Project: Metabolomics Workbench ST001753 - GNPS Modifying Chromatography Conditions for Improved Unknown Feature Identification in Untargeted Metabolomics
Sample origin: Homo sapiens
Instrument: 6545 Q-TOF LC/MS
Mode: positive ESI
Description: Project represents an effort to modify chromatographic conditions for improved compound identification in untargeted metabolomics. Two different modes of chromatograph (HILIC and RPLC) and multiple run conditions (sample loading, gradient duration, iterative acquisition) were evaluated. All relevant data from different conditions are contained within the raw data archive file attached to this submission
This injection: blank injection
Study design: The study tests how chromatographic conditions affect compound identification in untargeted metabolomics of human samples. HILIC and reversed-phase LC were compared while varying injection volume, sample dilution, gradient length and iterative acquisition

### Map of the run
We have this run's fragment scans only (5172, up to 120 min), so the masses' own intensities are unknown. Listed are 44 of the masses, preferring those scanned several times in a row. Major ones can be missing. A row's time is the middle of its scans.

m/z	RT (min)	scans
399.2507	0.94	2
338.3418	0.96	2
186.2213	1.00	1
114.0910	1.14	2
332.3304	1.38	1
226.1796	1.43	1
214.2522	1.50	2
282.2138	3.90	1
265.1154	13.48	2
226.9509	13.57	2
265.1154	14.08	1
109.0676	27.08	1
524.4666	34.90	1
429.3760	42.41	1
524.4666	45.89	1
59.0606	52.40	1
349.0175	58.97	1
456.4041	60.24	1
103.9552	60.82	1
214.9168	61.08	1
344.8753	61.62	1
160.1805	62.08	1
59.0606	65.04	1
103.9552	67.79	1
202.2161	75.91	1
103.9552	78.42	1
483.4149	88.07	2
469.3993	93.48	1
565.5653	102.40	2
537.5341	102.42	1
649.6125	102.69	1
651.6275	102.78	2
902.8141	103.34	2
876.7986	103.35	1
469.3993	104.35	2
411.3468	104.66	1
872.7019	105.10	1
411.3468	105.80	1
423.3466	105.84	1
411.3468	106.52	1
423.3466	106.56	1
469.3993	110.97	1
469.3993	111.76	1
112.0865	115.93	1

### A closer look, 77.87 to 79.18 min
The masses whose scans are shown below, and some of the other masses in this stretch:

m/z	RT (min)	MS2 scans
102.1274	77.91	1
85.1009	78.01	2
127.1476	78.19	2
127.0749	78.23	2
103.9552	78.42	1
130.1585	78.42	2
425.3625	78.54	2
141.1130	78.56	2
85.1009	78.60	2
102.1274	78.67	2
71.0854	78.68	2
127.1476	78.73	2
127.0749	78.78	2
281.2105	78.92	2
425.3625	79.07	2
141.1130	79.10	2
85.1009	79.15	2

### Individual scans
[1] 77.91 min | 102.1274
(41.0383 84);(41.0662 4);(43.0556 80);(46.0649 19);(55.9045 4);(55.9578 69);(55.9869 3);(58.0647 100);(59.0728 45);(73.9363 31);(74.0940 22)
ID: Composition C6H16N+; not identified further. Estimated probability 0.98. Class: Organonitrogen compounds. A better scan would help confirm this.
Peak assignments: 41.0383 C3H5+ | 46.0649 C2H8N+ (loss of C4H8) | 58.0647 C3H8N+ (loss of C3H8)

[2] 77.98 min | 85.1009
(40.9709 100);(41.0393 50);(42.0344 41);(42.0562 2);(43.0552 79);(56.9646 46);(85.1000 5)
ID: Composition C6H13+; not identified further.

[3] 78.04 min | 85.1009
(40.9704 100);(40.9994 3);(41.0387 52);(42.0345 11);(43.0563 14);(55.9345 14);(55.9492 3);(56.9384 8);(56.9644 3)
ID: Composition C6H13+; not identified further. Much of the strong signal is not assigned to this ion.

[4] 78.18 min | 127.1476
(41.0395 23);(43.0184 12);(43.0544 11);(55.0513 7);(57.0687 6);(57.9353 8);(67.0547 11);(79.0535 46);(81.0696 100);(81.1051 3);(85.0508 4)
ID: Composition C9H19+; not identified further. Much of the strong signal is not assigned to this ion.

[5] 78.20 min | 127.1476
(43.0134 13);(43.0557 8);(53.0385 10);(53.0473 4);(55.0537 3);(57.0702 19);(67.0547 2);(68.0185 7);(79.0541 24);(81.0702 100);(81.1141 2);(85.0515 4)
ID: Composition C9H19+; not identified further. Much of the strong signal is not assigned to this ion.

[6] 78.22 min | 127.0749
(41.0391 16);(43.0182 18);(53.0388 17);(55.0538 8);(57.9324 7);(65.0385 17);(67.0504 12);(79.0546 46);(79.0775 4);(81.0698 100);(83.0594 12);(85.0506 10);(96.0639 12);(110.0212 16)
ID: Likely formula C7H10O2 ([M+H]+, ion C7H11O2+). Estimated probability 0.87.
Peak assignments: 41.0391 C3H5+ (loss of C4H6O2) | 43.0182 C2H3O+ (loss of C5H8O) | 53.0388 C4H5+ (loss of C3H6O2) | 55.0538 C4H7+ (loss of C3H4O2) | 65.0385 C5H5+ (loss of C2H6O2) | 79.0546 C6H7+ (loss of CH4O2) | 81.0698 C6H9+ (loss of CH2O2)

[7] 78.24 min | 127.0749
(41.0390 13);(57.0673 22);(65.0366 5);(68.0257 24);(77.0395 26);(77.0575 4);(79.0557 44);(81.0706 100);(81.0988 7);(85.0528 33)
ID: Likely formula C7H10O2 ([M+H]+, ion C7H11O2+). A better scan would help confirm this. Estimated probability 0.85.
Peak assignments: 41.0390 C3H5+ (loss of C4H6O2) | 77.0395 C6H5+ | 81.0706 C6H9+ (loss of CH2O2)

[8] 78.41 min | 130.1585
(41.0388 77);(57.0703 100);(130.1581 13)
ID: Composition C8H20N+; not identified further. Estimated probability 0.97. Class: Organonitrogen compounds. A better scan would help confirm this.
Peak assignments: 41.0388 C3H5+ | 57.0703 C4H9+ (loss of C4H11N) | 130.1581 precursor

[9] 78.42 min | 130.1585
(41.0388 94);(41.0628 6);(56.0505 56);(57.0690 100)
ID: Composition C8H20N+; not identified further. Estimated probability 0.99. Class: Organonitrogen compounds.
Peak assignments: 41.0388 C3H5+ | 57.0690 C4H9+ (loss of C4H11N)

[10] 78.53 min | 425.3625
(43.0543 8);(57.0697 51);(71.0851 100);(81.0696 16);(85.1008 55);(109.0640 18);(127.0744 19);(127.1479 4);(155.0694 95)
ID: Putatively DINCH (C26H48O4, [M+H]+): CC(C)CCCCCCOC(=O)C1CCCCC1C(=O)OCCCCCCC(C)C.
Peak assignments: 57.0697 C4H9+ from *CC(C)C | 71.0851 C5H11+ from *CCC(C)C | 81.0696 C6H9+ | 85.1008 C6H13+ from *CCCC(C)C | 109.0640 C7H9O+ | 127.0744 C7H11O2+ | 127.1479 C9H19+ from *CCCCCCC(C)C | 155.0694 C8H11O3+

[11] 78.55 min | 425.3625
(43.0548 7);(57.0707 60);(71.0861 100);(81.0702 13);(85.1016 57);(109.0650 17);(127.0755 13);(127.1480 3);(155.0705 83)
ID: Neutral formula C26H48O4 ([M+H]+); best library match DINCH, SMILES C(CCCCCOC(=O)C1CCCCC1C(=O)OCCCCCCC(C)C)C(C)C.
Peak assignments: 57.0707 C4H9+ from *CC(C)C | 71.0861 C5H11+ from *CCC(C)C | 81.0702 C6H9+ | 85.1016 C6H13+ from *CCCC(C)C | 109.0650 C7H9O+ | 127.0755 C7H11O2+ | 127.1480 C9H19+ from *CCCCCCC(C)C | 155.0705 C8H11O3+

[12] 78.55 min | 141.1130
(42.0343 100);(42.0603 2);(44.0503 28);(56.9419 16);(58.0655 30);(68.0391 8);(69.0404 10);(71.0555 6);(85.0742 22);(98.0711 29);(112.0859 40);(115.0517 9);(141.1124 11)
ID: C6H12N4, seen as [M+H]+. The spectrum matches Methenamine, C1N2CN3CN1CN(C2)C3 (MSI level 2). Class: Organoheterocyclic compounds > Triazinanes.
Peak assignments: 42.0343 C2H4N+ (loss of C4H9N3) | 44.0503 C2H6N+ (loss of C4H7N3) | 58.0655 C3H8N+ (loss of C3H5N3) | 98.0711 C4H8N3+ (loss of C2H5N) | 112.0859 C5H10N3+ (loss of CH3N) | 141.1124 precursor

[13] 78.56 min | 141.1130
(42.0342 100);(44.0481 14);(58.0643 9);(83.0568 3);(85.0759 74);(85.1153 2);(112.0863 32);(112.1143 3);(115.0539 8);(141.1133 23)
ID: Level 2: Methenamine | C6H12N4 | [M+H]+ | C1N2CN3CN1CN(C2)C3. Belongs to Triazinanes.
Peak assignments: 42.0342 C2H4N+ (loss of C4H9N3) | 58.0643 C3H8N+ (loss of C3H5N3) | 85.0759 C4H9N2+ (loss of C2H4N2) | 112.0863 C5H10N3+ (loss of CH3N) | 141.1133 precursor

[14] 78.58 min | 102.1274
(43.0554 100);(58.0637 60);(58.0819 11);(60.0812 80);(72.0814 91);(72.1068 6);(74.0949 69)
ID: Composition C6H16N+; not identified further. Estimated probability 1.00. Class: Organonitrogen compounds.
Peak assignments: 43.0554 C3H7+ (loss of C3H9N) | 60.0812 C3H10N+ (loss of C3H6) | 72.0814 C4H10N+ (loss of C2H6)

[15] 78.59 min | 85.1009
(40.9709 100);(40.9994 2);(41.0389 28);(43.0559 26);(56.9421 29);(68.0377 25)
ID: Composition C6H13+; not identified further. Much of the strong signal is not assigned to this ion.

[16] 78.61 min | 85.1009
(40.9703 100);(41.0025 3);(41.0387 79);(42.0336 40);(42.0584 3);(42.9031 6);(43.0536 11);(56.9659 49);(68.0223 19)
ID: Composition C6H13+; not identified further. Much of the strong signal is not assigned to this ion.

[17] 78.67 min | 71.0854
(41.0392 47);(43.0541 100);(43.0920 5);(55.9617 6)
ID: Composition C5H11+; not identified further. Estimated probability 1.00.
Peak assignments: 41.0392 C3H5+ (loss of C2H6) | 43.0541 C3H7+ (loss of C2H4)

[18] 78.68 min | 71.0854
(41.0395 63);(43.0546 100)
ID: Composition C5H11+; not identified further. Estimated probability 1.00.
Peak assignments: 41.0395 C3H5+ (loss of C2H6) | 43.0546 C3H7+ (loss of C2H4)

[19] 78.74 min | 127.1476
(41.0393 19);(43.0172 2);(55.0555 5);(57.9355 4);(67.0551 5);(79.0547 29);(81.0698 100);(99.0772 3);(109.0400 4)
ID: Fragments with one fitting formula: 41.0393 C3H5+.

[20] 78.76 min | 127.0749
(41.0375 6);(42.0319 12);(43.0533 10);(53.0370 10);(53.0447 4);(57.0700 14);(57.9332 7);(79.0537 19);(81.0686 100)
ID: Ion formula probably C7H11O2+. The call may need more than this one scan.

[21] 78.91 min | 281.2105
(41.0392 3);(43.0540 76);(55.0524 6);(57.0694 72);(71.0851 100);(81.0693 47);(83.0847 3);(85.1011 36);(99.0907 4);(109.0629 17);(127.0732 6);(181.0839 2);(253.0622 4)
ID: Composition C17H29O3+; not identified further. Estimated probability 0.99.
Peak assignments: 43.0540 C3H7+ | 57.0694 C4H9+ | 71.0851 C5H11+ | 81.0693 C6H9+ | 85.1011 C6H13+

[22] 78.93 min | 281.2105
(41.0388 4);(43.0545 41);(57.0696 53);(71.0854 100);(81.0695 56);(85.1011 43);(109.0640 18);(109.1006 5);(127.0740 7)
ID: Composition C17H29O3+; not identified further. Estimated probability 0.99.
Peak assignments: 41.0388 C3H5+ | 43.0545 C3H7+ | 57.0696 C4H9+ | 71.0854 C5H11+ | 81.0695 C6H9+ | 85.1011 C6H13+ | 109.0640 C7H9O+ | 109.1006 C8H13+

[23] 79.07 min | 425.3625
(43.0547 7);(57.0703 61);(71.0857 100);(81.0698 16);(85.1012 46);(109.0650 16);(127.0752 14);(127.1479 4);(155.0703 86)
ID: Putatively DINCH (C26H48O4, [M+H]+): CC(C)CCCCCCOC(=O)C1CCCCC1C(=O)OCCCCCCC(C)C.
Peak assignments: 57.0703 C4H9+ from *CC(C)C | 71.0857 C5H11+ from *CCC(C)C | 81.0698 C6H9+ | 85.1012 C6H13+ from *CCCC(C)C | 109.0650 C7H9O+ | 127.0752 C7H11O2+ | 127.1479 C9H19+ from *CCCCCCC(C)C | 155.0703 C8H11O3+

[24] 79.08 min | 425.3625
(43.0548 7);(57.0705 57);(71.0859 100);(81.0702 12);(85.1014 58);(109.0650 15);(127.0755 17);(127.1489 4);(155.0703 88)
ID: [M+H]+ of DINCH (C26H48O4); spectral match. CC(C)CCCCCCOC(=O)C1CCCCC1C(=O)OCCCCCCC(C)C.
Peak assignments: 57.0705 C4H9+ from *CC(C)C | 71.0859 C5H11+ from *CCC(C)C | 81.0702 C6H9+ | 85.1014 C6H13+ from *CCCC(C)C | 109.0650 C7H9O+ | 127.0755 C7H11O2+ | 127.1489 C9H19+ from *CCCCCCC(C)C | 155.0703 C8H11O3+

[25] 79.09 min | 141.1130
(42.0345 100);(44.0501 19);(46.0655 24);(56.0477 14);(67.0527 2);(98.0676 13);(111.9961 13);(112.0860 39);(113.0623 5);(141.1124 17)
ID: Likely formula C6H12N4 ([M+H]+, ion C6H13N4+). Estimated probability 0.93.
Peak assignments: 42.0345 C2H4N+ (loss of C4H9N3) | 44.0501 C2H6N+ (loss of C4H7N3) | 46.0655 C2H8N+ (loss of C4H5N3) | 112.0860 C5H10N3+ (loss of CH3N) | 141.1124 precursor

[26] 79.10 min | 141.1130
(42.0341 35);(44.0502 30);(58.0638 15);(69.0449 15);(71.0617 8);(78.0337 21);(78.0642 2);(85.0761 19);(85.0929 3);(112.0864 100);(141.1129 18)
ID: Neutral formula C6H12N4 ([M+H]+); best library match Methenamine, SMILES C1N2CN3CN1CN(C2)C3. (Organoheterocyclic compounds / Triazinanes).
Peak assignments: 42.0341 C2H4N+ (loss of C4H9N3) | 44.0502 C2H6N+ (loss of C4H7N3) | 69.0449 C3H5N2+ (loss of C3H8N2) | 85.0761 C4H9N2+ (loss of C2H4N2) | 112.0864 C5H10N3+ (loss of CH3N) | 141.1129 precursor

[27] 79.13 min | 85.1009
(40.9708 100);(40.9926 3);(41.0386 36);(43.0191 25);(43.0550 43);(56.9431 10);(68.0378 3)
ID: Composition C6H13+; not identified further.

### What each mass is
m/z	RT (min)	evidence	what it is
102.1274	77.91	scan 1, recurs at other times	probably C6H16N+ (perhaps background, or a peak's tail)
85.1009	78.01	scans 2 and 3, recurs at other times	probably C6H13+ (perhaps background, or a peak's tail)
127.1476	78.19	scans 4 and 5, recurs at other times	probably C9H19+ (the spectrum may be mixed) (perhaps background, or a peak's tail)
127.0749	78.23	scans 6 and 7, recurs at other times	probably C7H10O2 [M+H]+ (perhaps background, or a peak's tail)
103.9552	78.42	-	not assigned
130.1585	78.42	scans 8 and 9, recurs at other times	probably C8H20N+ (perhaps background, or a peak's tail)
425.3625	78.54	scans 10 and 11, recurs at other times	putatively DINCH, C26H48O4 [M+H]+, usually a lab contaminant (perhaps background, or a peak's tail)
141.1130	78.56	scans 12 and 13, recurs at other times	putatively Methenamine, C6H12N4 [M+H]+, usually a lab contaminant (perhaps background, or a peak's tail)
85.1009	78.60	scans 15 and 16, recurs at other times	probably C6H13+ (the spectrum may be mixed) (perhaps background, or a peak's tail)
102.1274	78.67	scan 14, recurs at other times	C6H16N+ (perhaps background, or a peak's tail)
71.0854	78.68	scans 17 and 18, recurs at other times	C5H11+ (perhaps background, or a peak's tail)
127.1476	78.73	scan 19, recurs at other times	not assigned (perhaps background, or a peak's tail)
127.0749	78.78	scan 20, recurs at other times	tentatively C7H11O2+ (perhaps background, or a peak's tail)
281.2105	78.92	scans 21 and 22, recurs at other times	C17H29O3+ (perhaps background, or a peak's tail)
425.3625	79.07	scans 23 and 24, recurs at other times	putatively DINCH, C26H48O4 [M+H]+, usually a lab contaminant (perhaps background, or a peak's tail)
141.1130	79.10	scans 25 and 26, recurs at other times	putatively Methenamine, C6H12N4 [M+H]+, usually a lab contaminant (perhaps background, or a peak's tail)
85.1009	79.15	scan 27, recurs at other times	probably C6H13+ (perhaps background, or a peak's tail)